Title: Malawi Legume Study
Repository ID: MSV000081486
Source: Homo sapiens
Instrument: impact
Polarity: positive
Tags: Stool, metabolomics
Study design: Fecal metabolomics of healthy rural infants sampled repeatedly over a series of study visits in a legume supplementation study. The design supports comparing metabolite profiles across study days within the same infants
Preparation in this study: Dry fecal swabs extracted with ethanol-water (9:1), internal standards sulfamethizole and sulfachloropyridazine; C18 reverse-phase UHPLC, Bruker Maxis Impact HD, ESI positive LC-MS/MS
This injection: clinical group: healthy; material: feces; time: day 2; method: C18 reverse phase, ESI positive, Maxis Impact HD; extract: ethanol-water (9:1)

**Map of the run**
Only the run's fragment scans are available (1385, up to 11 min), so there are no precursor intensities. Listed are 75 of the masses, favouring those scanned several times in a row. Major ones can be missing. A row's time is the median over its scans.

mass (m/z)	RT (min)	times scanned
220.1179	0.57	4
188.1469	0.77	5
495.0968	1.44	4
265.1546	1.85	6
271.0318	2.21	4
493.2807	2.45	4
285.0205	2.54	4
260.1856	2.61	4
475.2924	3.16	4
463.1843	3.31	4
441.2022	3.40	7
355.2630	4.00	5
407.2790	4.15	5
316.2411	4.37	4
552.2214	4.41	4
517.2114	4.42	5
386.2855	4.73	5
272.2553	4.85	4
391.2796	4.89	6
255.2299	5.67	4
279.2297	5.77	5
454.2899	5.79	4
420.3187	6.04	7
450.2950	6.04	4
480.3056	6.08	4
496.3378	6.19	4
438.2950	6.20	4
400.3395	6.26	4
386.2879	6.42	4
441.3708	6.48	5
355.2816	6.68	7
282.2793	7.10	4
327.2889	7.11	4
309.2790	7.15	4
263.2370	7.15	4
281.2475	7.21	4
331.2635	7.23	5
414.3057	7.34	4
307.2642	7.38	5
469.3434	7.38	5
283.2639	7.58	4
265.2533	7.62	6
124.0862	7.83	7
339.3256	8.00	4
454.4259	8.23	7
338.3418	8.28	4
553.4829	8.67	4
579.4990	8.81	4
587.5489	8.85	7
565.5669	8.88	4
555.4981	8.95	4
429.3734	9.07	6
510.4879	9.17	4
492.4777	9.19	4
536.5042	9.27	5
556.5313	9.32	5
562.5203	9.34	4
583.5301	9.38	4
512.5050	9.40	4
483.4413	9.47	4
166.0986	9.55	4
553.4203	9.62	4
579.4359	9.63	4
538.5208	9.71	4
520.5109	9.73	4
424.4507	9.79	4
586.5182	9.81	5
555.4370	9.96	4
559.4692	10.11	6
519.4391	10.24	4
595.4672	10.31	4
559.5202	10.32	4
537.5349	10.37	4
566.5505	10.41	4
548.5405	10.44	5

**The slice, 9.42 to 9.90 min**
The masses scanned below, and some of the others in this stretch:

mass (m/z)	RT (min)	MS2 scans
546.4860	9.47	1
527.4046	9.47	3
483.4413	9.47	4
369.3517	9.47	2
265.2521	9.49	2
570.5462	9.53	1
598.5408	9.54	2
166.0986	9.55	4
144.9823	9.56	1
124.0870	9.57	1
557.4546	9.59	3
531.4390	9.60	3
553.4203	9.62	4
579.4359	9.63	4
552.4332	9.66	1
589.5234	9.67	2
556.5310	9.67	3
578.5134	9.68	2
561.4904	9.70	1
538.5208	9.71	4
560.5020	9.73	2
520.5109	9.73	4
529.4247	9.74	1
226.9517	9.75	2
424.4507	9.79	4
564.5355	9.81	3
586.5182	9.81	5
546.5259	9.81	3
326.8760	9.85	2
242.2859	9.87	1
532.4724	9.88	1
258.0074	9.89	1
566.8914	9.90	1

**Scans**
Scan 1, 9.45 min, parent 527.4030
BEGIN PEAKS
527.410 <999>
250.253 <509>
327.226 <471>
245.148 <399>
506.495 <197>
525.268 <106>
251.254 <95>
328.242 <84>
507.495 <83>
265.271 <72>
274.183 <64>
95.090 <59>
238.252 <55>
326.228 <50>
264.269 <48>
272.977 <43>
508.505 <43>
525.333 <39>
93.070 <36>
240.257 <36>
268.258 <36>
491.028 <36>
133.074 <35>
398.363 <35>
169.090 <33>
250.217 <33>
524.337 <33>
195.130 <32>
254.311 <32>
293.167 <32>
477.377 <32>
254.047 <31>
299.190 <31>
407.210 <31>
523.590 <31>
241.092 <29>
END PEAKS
By mass alone: 93.070 C7H9+. Formula: undetermined. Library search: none.

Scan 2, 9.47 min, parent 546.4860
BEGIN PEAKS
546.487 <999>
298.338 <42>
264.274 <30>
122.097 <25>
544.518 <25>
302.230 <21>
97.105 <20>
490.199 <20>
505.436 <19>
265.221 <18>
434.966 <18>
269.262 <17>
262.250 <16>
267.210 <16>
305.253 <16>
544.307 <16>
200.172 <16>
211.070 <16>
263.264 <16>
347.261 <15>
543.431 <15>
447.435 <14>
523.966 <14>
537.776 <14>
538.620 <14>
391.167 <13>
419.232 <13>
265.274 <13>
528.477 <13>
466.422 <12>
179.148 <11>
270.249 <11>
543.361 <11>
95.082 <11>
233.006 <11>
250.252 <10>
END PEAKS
The ion is C33H65NNaO3+. Another ion of the same compound would help confirm this.

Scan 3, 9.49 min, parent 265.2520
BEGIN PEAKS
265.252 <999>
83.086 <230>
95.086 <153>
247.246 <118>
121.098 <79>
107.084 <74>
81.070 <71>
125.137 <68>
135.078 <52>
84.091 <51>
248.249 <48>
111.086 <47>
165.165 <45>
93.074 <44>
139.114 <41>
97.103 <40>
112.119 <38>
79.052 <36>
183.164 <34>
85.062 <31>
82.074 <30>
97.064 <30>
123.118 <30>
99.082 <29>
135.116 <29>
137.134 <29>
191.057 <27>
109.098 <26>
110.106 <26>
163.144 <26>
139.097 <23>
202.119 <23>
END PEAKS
The ion is C18H33O+. May be an in-source fragment.

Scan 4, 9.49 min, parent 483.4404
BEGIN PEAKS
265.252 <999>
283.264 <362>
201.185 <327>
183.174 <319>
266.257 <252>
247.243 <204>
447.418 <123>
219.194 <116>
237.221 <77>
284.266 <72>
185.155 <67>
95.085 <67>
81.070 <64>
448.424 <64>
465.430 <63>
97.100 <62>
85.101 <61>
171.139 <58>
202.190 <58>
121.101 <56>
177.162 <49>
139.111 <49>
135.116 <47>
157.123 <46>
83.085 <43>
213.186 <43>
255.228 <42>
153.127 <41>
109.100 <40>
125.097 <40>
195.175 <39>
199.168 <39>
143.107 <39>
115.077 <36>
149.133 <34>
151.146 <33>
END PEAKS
Tentatively 12-dodecanoyloxyoctadecanoic acid, CCCCCCCCCCCC(=O)OC(CCCCCC)CCCCCCCCCCC(=O)O or a related isomer (C30H58O4, [M+H]+). Class: Fatty Acyls.
Ranked candidates for C30H58O4 [M+H]+: FAHFA 30:0, CCCCCCCCCCCC(=O)OC(CCCCCCCCC)CCCCCCCC(=O)O (10%); 12-dodecanoyloxyoctadecanoic acid, CCCCCCCCCCCC(=O)OC(CCCCCC)CCCCCCCCCCC(=O)O (10%); 10-dodecanoyloxyoctadecanoic acid, CCCCCCCCCCCC(=O)OC(CCCCCCCC)CCCCCCCCC(=O)O (4%); other (76%)
Assigned peaks: 81.070: C6H9+; 83.085: C6H11+; 85.101: C6H13+; 95.085: C7H11+; 97.100: C7H13+; 109.100: C8H13+; 121.101: C9H13+; 135.116: C10H15+; 139.111: C9H15O+; 153.127: C10H17O+; 157.123: C9H17O2+; 171.139: C10H19O2+; 177.162: C13H21+; 183.174: C12H23O+; 201.185: C12H25O2+; 213.186: C13H25O2+; 219.194: C12H27O3+; 237.221: C16H29O+; 247.243: C18H31+; 265.252: C18H33O+; 283.264: C18H35O2+; 447.418: C30H55O2+ (loss of 2 H2O); 465.430: C30H57O3+ (loss of H2O)

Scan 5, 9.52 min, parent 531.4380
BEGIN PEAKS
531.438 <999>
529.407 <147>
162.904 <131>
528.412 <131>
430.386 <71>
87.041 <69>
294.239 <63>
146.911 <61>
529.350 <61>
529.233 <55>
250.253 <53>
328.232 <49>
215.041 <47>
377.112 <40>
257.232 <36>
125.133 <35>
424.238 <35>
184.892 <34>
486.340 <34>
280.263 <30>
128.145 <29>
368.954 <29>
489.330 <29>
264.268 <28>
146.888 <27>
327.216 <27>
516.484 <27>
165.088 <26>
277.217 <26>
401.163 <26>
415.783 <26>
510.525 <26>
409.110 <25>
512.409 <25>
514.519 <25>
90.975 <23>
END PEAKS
Tentative composition C32H60NaO4+. Another ion of the same compound would help confirm this.

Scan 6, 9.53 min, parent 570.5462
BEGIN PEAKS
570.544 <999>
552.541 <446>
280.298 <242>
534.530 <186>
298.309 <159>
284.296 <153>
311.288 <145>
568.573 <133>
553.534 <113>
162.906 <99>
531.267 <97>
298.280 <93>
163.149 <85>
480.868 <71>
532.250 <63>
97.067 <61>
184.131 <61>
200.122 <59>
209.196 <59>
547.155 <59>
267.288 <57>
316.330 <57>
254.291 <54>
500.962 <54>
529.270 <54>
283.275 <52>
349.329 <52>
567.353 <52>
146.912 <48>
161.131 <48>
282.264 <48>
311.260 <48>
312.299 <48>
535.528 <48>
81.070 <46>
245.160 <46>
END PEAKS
The ion is C35H72NO4+.

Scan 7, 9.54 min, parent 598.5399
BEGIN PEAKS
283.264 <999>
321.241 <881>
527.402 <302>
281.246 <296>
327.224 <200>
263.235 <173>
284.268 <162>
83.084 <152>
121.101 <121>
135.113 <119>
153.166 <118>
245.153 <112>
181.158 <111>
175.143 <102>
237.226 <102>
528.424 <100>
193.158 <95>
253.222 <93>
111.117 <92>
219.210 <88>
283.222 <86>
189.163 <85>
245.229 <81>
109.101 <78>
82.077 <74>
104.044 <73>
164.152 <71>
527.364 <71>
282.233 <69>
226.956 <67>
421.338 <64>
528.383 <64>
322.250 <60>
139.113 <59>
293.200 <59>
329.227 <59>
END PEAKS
Tentative composition C36H72NO5+.
Assigned peaks: 83.084: C6H11+; 109.101: C8H13+; 111.117: C8H15+; 121.101: C9H13+; 139.113: C9H15O+; 181.158: C12H21O+; 189.163: C14H21+; 193.158: C13H21O+; 219.210: C16H27+; 245.153: C16H21O2+; 263.235: C18H31O+; 281.246: C18H33O2+; 283.264: C18H35O2+; 321.241: C20H33O3+

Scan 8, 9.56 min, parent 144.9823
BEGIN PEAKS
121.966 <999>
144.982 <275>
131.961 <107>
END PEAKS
Reads as inorganic or metal-containing ion.

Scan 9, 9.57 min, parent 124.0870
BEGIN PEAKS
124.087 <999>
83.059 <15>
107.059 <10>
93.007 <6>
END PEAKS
The ion is C6H10N3+. This scan alone may not settle the call.

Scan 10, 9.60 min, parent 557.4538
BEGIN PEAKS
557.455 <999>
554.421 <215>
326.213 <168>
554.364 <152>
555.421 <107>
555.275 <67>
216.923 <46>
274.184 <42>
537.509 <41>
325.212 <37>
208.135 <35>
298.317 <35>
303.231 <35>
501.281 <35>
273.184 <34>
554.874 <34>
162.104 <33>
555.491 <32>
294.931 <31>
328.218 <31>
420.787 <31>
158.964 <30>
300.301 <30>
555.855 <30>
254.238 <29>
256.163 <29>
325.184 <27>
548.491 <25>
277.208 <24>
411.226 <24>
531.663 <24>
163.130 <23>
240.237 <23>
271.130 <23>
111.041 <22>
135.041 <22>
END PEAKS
Tentative composition C36H61O4+. Another ion of the same compound would help confirm this.

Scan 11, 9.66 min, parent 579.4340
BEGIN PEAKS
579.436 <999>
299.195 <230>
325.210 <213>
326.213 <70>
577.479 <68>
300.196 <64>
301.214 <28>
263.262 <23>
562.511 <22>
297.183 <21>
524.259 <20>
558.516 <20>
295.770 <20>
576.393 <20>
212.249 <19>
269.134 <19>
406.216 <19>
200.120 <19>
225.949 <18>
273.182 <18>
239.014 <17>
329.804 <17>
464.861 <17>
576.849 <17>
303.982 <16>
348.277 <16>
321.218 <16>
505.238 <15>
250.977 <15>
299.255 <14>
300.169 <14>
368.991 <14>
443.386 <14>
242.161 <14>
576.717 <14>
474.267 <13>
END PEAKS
Tentative composition C36H60NaO4+. This scan alone may not settle the call.

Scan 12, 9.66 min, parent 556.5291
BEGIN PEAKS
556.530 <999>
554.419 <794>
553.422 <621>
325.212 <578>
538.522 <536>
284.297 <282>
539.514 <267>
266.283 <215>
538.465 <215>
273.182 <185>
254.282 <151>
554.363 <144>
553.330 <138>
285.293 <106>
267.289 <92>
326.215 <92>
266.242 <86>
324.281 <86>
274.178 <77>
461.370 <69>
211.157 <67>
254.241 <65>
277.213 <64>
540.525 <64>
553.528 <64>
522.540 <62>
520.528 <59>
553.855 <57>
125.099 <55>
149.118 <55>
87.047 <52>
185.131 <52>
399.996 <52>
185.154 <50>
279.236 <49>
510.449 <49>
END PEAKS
Likely formula C34H69NO4 ([M+H]+, ion C34H70NO4+). Some main peaks are unassigned, so the spectrum may be mixed.

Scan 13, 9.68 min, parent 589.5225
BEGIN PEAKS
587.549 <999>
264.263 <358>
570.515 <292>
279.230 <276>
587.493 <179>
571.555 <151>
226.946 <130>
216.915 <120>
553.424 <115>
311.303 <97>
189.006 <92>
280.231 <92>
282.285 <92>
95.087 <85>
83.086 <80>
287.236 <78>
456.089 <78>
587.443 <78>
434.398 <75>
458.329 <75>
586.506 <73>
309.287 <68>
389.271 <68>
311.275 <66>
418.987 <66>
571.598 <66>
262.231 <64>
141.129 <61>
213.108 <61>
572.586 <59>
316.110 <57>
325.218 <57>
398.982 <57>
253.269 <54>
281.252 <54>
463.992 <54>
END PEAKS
Tentative composition C38H69O4+. This scan alone may not settle the call. Some main peaks are unassigned, so the spectrum may be mixed.

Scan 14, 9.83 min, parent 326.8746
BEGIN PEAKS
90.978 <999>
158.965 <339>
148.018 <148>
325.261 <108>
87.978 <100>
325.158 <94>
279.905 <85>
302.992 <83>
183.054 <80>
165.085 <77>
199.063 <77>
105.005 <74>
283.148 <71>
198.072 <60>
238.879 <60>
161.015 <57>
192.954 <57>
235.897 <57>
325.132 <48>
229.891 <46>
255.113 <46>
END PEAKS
Reads as salt cluster ion (C2H4O4Cl2F3Na3K+). This scan alone may not settle the call.

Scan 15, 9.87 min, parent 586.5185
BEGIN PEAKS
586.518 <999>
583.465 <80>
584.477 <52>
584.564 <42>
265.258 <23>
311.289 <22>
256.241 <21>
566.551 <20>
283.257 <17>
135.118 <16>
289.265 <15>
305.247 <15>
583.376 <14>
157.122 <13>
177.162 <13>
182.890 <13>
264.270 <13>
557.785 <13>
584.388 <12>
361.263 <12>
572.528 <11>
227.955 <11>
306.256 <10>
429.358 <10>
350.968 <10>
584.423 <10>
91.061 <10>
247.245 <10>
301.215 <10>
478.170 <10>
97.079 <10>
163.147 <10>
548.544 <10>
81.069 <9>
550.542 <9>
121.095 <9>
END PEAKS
The ion is C36H69NNaO3+. Another ion of the same compound would help confirm this.

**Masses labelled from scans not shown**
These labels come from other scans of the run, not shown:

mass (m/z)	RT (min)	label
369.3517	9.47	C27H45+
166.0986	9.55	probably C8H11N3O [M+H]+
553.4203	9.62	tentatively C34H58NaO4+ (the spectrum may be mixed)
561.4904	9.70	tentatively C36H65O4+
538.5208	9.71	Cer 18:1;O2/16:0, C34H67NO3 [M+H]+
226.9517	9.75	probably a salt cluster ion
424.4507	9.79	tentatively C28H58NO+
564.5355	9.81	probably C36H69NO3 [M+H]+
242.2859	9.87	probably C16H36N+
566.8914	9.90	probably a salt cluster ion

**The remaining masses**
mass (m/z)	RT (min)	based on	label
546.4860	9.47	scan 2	probably C33H65NNaO3+
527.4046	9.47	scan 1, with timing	probably [M+2Na-H]+ of the molecule that gives 483.4413 (tentatively 12-dodecanoyloxyoctadecanoic acid or an isomer)
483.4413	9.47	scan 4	tentatively 12-dodecanoyloxyoctadecanoic acid or an isomer, C30H58O4 [M+H]+
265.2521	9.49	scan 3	probably C18H33O+
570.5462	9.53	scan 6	probably C35H72NO4+
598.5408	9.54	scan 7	tentatively C36H72NO5+
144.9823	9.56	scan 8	probably an inorganic or metal-containing ion
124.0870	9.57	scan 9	probably C6H10N3+
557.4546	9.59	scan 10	tentatively C36H61O4+
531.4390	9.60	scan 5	tentatively C32H60NaO4+
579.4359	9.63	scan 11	tentatively C36H60NaO4+
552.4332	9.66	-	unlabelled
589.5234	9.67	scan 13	tentatively C38H69O4+ (the spectrum may be mixed)
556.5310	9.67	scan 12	probably C34H69NO4 [M+H]+ (the spectrum may be mixed)
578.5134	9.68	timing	probably [M+Na]+ of the molecule that gives 556.5310 (C34H69NO4)
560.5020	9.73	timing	probably [M+Na]+ of the molecule that gives 538.5208 (Cer 18:1;O2/16:0)
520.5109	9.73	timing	probably [M+H-H2O]+ of the molecule that gives 538.5208 (Cer 18:1;O2/16:0)
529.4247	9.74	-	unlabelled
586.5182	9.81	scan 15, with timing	probably [M+Na]+ of the molecule that gives 564.5355 (C36H69NO3)
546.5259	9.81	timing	probably [M+H-H2O]+ of the molecule that gives 564.5355 (C36H69NO3)
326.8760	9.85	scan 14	probably a salt cluster ion
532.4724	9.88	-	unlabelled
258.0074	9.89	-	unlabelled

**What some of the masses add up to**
- At 9.47 min, 2 masses probably come from one molecule, tentatively 12-dodecanoyloxyoctadecanoic acid or an isomer (C30H58O4): 483.4413 [M+H]+ and 527.4046 [M+2Na-H]+.
- At 9.67 min, 2 masses probably come from one molecule, C34H69NO4: 556.5310 [M+H]+ and 578.5134 [M+Na]+.
- At 9.71 min, 3 masses probably come from one molecule, Cer 18:1;O2/16:0 (C34H67NO3): 538.5208 [M+H]+, 560.5020 [M+Na]+ and 520.5109 [M+H-H2O]+.
- At 9.81 min, 3 masses probably come from one molecule, C36H69NO3: 564.5355 [M+H]+, 586.5182 [M+Na]+ and 546.5259 [M+H-H2O]+.